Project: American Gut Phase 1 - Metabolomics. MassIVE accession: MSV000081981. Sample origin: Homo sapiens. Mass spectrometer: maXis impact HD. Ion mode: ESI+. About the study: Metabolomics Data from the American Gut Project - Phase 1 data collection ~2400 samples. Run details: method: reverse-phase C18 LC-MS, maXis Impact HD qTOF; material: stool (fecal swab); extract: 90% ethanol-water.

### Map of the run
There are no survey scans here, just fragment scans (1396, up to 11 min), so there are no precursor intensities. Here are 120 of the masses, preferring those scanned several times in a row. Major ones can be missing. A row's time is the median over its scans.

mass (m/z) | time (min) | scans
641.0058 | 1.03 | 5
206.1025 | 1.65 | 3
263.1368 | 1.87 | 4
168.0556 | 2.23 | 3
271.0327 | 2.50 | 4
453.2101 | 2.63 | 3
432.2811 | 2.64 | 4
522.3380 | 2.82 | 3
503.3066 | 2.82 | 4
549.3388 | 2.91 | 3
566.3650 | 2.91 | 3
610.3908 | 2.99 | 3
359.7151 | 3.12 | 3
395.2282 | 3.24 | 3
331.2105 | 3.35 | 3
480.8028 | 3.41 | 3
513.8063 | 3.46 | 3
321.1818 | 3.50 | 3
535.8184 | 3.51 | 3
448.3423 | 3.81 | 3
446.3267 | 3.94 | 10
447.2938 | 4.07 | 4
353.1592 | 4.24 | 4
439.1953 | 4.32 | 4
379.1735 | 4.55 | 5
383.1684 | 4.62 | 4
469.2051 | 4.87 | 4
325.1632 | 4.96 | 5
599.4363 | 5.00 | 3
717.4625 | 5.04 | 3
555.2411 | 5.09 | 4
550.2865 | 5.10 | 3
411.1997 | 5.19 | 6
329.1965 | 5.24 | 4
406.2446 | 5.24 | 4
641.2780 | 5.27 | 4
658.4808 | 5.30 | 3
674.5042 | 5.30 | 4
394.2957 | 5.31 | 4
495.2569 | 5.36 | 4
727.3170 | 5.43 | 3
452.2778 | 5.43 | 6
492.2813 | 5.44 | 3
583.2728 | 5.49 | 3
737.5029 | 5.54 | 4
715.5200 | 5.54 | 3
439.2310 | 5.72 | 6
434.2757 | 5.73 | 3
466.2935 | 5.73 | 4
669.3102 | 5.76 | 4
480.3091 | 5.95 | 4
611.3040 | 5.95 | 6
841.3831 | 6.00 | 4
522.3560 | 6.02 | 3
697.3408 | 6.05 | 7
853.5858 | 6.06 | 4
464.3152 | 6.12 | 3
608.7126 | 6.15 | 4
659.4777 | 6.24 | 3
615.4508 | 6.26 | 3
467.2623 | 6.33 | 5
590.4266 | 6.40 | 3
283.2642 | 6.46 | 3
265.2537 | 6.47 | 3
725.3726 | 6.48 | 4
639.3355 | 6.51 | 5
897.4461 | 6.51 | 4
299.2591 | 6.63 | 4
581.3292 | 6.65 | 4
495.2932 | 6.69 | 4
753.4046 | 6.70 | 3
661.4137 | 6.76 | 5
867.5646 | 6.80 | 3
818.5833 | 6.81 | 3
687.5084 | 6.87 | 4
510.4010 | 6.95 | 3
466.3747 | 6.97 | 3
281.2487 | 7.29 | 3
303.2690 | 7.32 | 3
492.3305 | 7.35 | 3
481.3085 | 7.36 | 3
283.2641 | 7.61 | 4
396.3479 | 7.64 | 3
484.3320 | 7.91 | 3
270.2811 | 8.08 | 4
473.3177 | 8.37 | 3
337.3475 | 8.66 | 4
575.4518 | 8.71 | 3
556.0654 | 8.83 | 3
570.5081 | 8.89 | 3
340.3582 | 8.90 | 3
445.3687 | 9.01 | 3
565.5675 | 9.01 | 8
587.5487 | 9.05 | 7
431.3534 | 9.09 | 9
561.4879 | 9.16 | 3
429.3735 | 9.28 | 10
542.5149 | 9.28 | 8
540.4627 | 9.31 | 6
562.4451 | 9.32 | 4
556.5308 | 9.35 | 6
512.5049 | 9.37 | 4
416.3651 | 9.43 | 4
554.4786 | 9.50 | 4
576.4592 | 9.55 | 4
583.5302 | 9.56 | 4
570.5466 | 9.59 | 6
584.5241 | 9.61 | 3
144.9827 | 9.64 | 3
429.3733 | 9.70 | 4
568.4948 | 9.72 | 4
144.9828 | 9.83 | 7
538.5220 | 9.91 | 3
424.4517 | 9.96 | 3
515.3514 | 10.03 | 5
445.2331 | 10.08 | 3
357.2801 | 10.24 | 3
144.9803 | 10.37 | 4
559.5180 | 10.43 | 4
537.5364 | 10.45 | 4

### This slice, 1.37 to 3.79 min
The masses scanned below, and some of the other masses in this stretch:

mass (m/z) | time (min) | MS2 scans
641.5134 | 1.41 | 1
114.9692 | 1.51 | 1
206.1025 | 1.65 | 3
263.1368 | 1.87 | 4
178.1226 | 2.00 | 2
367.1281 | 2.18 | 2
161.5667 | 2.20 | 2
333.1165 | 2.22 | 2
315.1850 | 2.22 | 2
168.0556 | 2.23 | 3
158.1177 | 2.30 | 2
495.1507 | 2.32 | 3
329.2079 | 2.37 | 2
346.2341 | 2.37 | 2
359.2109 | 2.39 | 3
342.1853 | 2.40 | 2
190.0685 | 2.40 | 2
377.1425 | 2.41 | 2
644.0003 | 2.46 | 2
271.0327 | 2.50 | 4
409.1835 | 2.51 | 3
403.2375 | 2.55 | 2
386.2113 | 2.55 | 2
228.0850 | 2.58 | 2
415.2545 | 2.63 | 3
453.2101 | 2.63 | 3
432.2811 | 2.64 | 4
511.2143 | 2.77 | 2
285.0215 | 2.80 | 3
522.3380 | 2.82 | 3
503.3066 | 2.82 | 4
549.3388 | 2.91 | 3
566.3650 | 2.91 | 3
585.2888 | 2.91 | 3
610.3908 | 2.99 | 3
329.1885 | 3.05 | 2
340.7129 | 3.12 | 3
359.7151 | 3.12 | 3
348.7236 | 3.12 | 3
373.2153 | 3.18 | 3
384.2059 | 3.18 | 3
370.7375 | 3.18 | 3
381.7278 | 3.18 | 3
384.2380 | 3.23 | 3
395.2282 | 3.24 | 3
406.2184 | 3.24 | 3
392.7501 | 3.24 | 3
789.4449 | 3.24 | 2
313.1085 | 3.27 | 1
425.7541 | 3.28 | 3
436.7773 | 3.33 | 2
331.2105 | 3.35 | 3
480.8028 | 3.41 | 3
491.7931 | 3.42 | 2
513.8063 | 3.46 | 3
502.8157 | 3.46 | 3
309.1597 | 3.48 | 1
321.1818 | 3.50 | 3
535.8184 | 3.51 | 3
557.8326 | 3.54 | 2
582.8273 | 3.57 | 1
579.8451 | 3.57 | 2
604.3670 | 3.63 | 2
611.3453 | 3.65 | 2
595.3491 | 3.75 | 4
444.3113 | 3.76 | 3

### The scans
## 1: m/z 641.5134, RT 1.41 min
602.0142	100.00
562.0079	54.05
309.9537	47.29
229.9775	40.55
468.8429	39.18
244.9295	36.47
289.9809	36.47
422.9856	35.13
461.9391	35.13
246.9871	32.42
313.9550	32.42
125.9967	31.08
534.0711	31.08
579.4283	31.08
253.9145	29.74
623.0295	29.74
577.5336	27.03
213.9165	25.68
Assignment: Reads as inorganic or metal-containing ion. Estimated probability 0.65.

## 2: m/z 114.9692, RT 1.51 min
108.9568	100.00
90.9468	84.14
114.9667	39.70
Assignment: Reads as inorganic or metal-containing ion. This scan alone may not settle the call. Estimated probability 0.73.

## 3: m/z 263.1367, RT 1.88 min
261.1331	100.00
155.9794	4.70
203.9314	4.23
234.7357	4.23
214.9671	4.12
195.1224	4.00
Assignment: Tentative composition C12H20N2NaO3+. This ion alone may not settle the call.

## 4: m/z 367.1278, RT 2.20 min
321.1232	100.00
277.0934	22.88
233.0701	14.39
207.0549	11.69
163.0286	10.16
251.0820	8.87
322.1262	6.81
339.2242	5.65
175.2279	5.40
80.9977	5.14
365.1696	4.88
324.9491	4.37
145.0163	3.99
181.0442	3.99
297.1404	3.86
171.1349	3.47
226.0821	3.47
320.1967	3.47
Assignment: Tentative composition C20H19N2O5+. This scan alone may not settle the call. Estimated probability 0.75.
Peaks:
80.9977 C4HO2+
207.0549 C13H7N2O+
233.0701 C15H9N2O+
251.0820 C15H11N2O2+
277.0934 C14H15NO5+•
321.1232 C19H17N2O3+ (CH2O2 lost)

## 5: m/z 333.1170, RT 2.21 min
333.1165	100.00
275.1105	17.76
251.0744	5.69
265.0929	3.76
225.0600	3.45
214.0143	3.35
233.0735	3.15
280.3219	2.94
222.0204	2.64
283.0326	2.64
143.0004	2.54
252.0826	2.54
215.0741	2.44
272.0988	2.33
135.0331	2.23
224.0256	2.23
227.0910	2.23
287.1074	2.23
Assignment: Tentative composition C12H22NaO9+. This scan alone may not settle the call.

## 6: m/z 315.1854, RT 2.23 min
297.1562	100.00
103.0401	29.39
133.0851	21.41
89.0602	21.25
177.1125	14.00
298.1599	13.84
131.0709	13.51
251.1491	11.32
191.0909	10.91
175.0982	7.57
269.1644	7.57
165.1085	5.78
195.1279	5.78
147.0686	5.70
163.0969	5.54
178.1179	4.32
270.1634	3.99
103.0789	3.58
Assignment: Likely magnesium adduct ion: MgC15H31O3S+. Estimated probability 0.50.

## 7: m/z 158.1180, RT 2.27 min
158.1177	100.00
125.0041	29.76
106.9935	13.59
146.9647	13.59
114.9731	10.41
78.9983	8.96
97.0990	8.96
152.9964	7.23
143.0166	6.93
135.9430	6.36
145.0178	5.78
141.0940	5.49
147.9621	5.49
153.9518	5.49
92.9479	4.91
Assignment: Ion formula C8H16NO2+; adduct and structure open. This scan alone may not settle the call.

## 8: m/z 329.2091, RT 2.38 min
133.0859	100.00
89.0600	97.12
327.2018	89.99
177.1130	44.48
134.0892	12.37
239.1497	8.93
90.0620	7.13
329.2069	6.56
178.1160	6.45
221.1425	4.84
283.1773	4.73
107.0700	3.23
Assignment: By mass alone: 133.0859 C6H13O3+, 89.0600 C4H9O2+. Possible markers: 133.0859 (polyethylene glycol unit), 89.0600 (polyethylene glycol unit).

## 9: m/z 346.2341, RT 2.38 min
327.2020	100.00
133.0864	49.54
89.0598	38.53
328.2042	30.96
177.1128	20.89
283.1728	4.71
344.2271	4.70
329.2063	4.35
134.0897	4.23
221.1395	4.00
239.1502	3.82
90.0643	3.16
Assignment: By mass alone: 133.0864 C6H13O3+, 89.0598 C4H9O2+. Possible markers: 133.0864 (polyethylene glycol unit), 89.0598 (polyethylene glycol unit).

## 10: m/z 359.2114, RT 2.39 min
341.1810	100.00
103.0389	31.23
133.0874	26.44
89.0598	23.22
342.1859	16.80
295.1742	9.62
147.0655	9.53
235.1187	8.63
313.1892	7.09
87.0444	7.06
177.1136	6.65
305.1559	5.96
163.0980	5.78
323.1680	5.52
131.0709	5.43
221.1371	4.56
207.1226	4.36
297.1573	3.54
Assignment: Likely magnesium adduct ion: MgC17H35O4S+. Estimated probability 0.81.

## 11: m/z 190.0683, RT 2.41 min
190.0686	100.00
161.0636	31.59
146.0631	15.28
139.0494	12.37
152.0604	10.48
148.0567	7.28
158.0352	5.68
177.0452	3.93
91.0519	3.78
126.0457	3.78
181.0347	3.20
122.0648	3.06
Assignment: Neutral losses: C2H2O to 148.0567.

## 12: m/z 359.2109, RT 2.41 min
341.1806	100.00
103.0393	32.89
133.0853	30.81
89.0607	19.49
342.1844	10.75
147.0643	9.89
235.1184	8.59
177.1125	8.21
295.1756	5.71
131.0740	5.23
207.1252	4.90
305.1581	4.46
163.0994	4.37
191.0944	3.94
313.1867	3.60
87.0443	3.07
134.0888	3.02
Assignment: Likely magnesium adduct ion: MgC17H35O4S+. Estimated probability 0.81.

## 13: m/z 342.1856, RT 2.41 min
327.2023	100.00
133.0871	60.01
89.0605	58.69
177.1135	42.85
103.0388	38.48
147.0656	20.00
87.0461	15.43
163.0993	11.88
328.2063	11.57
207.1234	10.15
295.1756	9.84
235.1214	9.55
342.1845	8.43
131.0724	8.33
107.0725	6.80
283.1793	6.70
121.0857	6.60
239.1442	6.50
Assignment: Likely magnesium adduct ion: MgC18H28N3S+. Estimated probability 0.64.

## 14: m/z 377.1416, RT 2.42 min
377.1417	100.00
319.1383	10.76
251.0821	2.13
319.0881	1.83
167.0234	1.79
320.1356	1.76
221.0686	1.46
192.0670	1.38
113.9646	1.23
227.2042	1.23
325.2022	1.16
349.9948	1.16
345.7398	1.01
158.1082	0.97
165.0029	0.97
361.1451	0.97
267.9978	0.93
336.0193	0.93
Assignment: Tentative composition C14H26NaO10+. This scan alone may not settle the call.

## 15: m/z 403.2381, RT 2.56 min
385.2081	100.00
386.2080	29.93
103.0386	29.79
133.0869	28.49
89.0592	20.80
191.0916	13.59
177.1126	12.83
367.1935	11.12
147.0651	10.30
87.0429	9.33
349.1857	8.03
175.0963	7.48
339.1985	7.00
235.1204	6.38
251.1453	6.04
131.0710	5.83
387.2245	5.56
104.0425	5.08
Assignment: Likely magnesium adduct ion: MgC14H36N4O6Na+. Estimated probability 0.73.

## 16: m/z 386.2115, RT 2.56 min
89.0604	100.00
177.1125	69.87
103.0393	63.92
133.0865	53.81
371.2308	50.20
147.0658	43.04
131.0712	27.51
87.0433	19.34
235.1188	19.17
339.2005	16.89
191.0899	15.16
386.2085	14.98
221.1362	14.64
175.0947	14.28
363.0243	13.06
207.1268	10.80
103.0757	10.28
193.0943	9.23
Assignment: Likely magnesium adduct ion: MgC13H34N2O9+. Estimated probability 0.74.

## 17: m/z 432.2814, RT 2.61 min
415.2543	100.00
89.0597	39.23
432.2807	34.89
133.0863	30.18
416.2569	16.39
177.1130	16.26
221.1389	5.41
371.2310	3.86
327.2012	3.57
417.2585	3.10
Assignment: Likely Nonaethylene glycol, OCCOCCOCCOCCOCCOCCOCCOCCOCCO (C18H38O10, [M+NH4]+). Estimated probability 0.87. Likely class: Organooxygen compounds.
Chance of each structure for C18H38O10 [M+NH4]+:
Nonaethylene glycol, OCCOCCOCCOCCOCCOCCOCCOCCOCCO: 0.87
none of these: 0.13
Peaks:
89.0597 C4H9O2+ (*CCOCCO)
133.0863 C6H13O3+ (*CCOCCOCCO)
221.1389 C10H21O5+ (*CCOCCOCCOCCOCCO)
415.2543 C18H39O10+ (NH3 lost)
432.2807 C18H42NO10+ precursor

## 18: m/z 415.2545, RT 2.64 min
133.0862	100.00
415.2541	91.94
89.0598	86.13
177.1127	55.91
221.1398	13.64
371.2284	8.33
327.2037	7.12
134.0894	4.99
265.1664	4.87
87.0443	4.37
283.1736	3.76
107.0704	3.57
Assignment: Appears at about the same time as scan 17, and together they fit one molecule, C18H38O10, as [M+NH4]+ there and [M+H]+ here. [M+H]+, C18H38O10, O(CCOCCOCCO)CCOCCOCCOCCOCCOCCO, Nonaethylene glycol [level 2]. Belongs to Organooxygen compounds.
Peaks:
87.0443 C4H7O2+
89.0598 C4H9O2+ (*CCOCCO)
107.0704 C4H11O3+ (*OCCOCCO)
133.0862 C6H13O3+ (*CCOCCOCCO)
177.1127 C8H17O4+ (*CCOCCOCCOCCO)
283.1736 C12H27O7+ (*OCCOCCOCCOCCOCCOCCO)
371.2284 C16H35O9+ (C2H4O lost)
415.2541 C18H39O10+ precursor

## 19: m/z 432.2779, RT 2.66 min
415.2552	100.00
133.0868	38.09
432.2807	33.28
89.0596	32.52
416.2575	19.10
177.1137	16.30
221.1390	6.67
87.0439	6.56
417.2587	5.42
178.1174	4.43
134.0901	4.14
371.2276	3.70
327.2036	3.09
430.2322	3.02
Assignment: Likely Nonaethylene glycol, OCCOCCOCCOCCOCCOCCOCCOCCOCCO (C18H38O10, [M+NH4]+). Estimated probability 0.87. Likely class: Organooxygen compounds.
Chance of each structure for C18H38O10 [M+NH4]+:
Nonaethylene glycol, OCCOCCOCCOCCOCCOCCOCCOCCOCCO: 0.87
none of these: 0.13
Peaks:
87.0439 C4H7O2+
89.0596 C4H9O2+ (*CCOCCO)
177.1137 C11H15NO+•
221.1390 C10H21O5+ (*CCOCCOCCOCCOCCO)
415.2552 C18H39O10+ (NH3 lost)
432.2807 C18H42NO10+ precursor

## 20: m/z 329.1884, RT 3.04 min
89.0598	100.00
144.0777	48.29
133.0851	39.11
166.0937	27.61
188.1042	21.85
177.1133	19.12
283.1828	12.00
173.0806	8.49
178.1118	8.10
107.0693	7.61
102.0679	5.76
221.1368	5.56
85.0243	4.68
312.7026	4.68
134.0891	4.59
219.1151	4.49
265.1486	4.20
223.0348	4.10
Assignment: Neutral losses: CH2O2 to 283.1828. By mass alone: 107.0693 C4H11O3+, 89.0598 C4H9O2+. Possible markers: 89.0598 (polyethylene glycol unit).

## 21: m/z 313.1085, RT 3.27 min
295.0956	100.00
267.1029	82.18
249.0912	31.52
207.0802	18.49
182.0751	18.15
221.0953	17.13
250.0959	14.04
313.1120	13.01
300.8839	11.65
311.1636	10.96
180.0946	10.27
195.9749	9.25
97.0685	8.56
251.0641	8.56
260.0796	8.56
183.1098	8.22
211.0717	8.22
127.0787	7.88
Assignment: Likely formula C18H16O5 ([M+H]+, ion C18H17O5+). This scan alone may not settle the call. Estimated probability 0.80.
Peaks:
207.0802 C15H11O+
221.0953 C16H13O+ (C2H4O4 lost)
249.0912 C17H13O2+ (CH2O2 + H2O lost)
295.0956 C18H15O4+ (H2O lost)

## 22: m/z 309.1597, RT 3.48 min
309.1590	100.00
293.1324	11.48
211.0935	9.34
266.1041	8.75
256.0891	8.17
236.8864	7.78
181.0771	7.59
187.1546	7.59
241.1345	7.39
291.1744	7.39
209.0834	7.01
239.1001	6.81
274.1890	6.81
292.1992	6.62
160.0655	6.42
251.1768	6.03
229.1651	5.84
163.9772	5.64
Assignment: Tentative composition C19H21N2O2+.

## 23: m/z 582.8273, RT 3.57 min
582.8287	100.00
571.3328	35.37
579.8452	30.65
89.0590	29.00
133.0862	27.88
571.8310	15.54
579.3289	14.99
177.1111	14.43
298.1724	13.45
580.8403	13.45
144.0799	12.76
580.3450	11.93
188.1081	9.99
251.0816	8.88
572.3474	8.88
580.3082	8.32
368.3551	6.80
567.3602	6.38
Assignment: By mass alone: 144.0799 C10H10N+, 133.0862 C6H13O3+, 89.0590 C4H9O2+. Possible markers: 133.0862 (polyethylene glycol unit), 89.0590 (polyethylene glycol unit).

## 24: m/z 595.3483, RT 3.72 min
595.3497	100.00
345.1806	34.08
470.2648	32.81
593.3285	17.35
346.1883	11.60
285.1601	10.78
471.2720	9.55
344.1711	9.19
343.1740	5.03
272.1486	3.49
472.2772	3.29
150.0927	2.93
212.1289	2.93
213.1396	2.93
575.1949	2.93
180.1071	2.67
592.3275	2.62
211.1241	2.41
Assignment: Tentative composition C33H47N4O6+. Estimated probability 0.59. Likely class: Tetrapyrroles and derivatives.
Peaks:
212.1289 C11H18NO3+
272.1486 C13H22NO5+
285.1601 C17H21N2O2+
343.1740 C18H23N4O3+
344.1711 C19H24N2O4+•
345.1806 C19H25N2O4+
346.1883 C19H26N2O4+•
470.2648 C26H36N3O5+
471.2720 C28H39O6+
595.3497 C33H47N4O6+ precursor

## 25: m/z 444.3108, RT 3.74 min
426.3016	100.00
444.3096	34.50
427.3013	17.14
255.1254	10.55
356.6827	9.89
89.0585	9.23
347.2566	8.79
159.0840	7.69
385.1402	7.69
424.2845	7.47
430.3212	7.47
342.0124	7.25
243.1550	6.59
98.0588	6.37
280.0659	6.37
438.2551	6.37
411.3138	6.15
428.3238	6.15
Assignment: Tentative composition C27H42NO4+. Estimated probability 0.83.
Peaks:
255.1254 C16H17NO2+•
347.2566 C22H35O3+ (C5H7NO lost)
426.3016 C27H40NO3+ (H2O lost)
444.3096 C27H42NO4+ precursor

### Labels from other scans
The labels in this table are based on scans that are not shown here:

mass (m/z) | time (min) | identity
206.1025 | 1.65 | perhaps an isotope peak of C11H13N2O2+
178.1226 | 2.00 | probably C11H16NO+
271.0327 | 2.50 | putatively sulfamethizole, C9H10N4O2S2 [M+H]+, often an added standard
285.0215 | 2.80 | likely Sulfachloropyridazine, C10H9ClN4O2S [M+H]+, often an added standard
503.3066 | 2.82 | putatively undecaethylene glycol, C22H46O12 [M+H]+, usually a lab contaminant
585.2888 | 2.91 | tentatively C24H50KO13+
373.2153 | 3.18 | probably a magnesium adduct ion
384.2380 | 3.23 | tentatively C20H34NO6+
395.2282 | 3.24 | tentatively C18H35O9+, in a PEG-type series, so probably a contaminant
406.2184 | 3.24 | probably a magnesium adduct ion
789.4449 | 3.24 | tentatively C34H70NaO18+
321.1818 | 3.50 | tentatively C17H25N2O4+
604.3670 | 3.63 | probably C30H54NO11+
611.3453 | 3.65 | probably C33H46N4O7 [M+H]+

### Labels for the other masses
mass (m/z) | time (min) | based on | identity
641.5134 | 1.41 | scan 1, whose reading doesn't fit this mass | no label
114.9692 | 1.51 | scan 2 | probably an inorganic or metal-containing ion
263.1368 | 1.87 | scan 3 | tentatively C12H20N2NaO3+
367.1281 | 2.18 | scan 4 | tentatively C20H19N2O5+
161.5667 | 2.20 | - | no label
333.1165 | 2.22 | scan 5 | tentatively C12H22NaO9+
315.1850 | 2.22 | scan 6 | probably a magnesium adduct ion, in a PEG-type series, so probably a contaminant
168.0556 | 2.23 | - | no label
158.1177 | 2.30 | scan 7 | probably C8H16NO2+
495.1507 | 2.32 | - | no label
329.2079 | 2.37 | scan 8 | no label
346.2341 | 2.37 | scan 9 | no label
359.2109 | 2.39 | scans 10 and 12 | probably a magnesium adduct ion, in a PEG-type series, so probably a contaminant
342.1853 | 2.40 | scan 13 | probably a magnesium adduct ion, in a PEG-type series, so probably a contaminant
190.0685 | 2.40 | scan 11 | no label
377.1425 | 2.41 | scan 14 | tentatively C14H26NaO10+
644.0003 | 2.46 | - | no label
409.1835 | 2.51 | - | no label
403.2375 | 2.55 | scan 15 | probably a magnesium adduct ion, in a PEG-type series, so probably a contaminant
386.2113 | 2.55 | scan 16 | probably a magnesium adduct ion, in a PEG-type series, so probably a contaminant
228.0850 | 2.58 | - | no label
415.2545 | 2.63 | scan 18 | putatively Nonaethylene glycol, C18H38O10 [M+H]+, usually a lab contaminant
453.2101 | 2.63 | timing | probably [M+K]+ of the molecule that gives 415.2545 (putatively Nonaethylene glycol), usually a lab contaminant
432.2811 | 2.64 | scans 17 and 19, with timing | probably [M+NH4]+ of the molecule that gives 415.2545 (putatively Nonaethylene glycol), usually a lab contaminant
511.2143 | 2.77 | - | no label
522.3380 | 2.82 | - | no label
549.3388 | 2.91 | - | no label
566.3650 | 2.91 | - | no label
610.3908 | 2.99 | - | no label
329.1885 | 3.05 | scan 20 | no label
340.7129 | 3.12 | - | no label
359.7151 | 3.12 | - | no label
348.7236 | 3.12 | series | probably an ethoxylated polymer, in a series 44.026 Da apart in neutral mass
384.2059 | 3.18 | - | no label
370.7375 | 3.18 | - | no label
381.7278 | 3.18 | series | probably an ethoxylated polymer, in a series 44.026 Da apart in neutral mass
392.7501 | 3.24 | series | probably an ethoxylated polymer, in a series 44.026 Da apart in neutral mass
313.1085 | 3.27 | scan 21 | probably C18H16O5 [M+H]+
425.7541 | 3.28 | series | probably an ethoxylated polymer, in a series 44.026 Da apart in neutral mass
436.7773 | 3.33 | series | probably an ethoxylated polymer, in a series 44.026 Da apart in neutral mass
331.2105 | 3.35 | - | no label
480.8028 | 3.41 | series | probably an ethoxylated polymer, in a series 44.026 Da apart in neutral mass
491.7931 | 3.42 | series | probably an ethoxylated polymer, in a series 44.026 Da apart in neutral mass
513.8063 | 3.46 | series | probably an ethoxylated polymer, in a series 44.026 Da apart in neutral mass
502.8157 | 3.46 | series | probably an ethoxylated polymer, in a series 44.026 Da apart in neutral mass
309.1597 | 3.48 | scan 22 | tentatively C19H21N2O2+
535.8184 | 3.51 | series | probably an ethoxylated polymer, in a series 44.026 Da apart in neutral mass
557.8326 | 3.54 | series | probably an ethoxylated polymer, in a series 44.026 Da apart in neutral mass
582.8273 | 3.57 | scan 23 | no label
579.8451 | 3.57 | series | probably an ethoxylated polymer, in a series 44.026 Da apart in neutral mass
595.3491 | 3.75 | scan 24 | tentatively C33H47N4O6+
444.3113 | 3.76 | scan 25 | tentatively C27H42NO4+

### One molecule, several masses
- At 2.63 min, 3 masses probably come from one molecule, putatively Nonaethylene glycol (C18H38O10), usually a lab contaminant: 415.2545 [M+H]+, 432.2811 [M+NH4]+ and 453.2101 [M+K]+.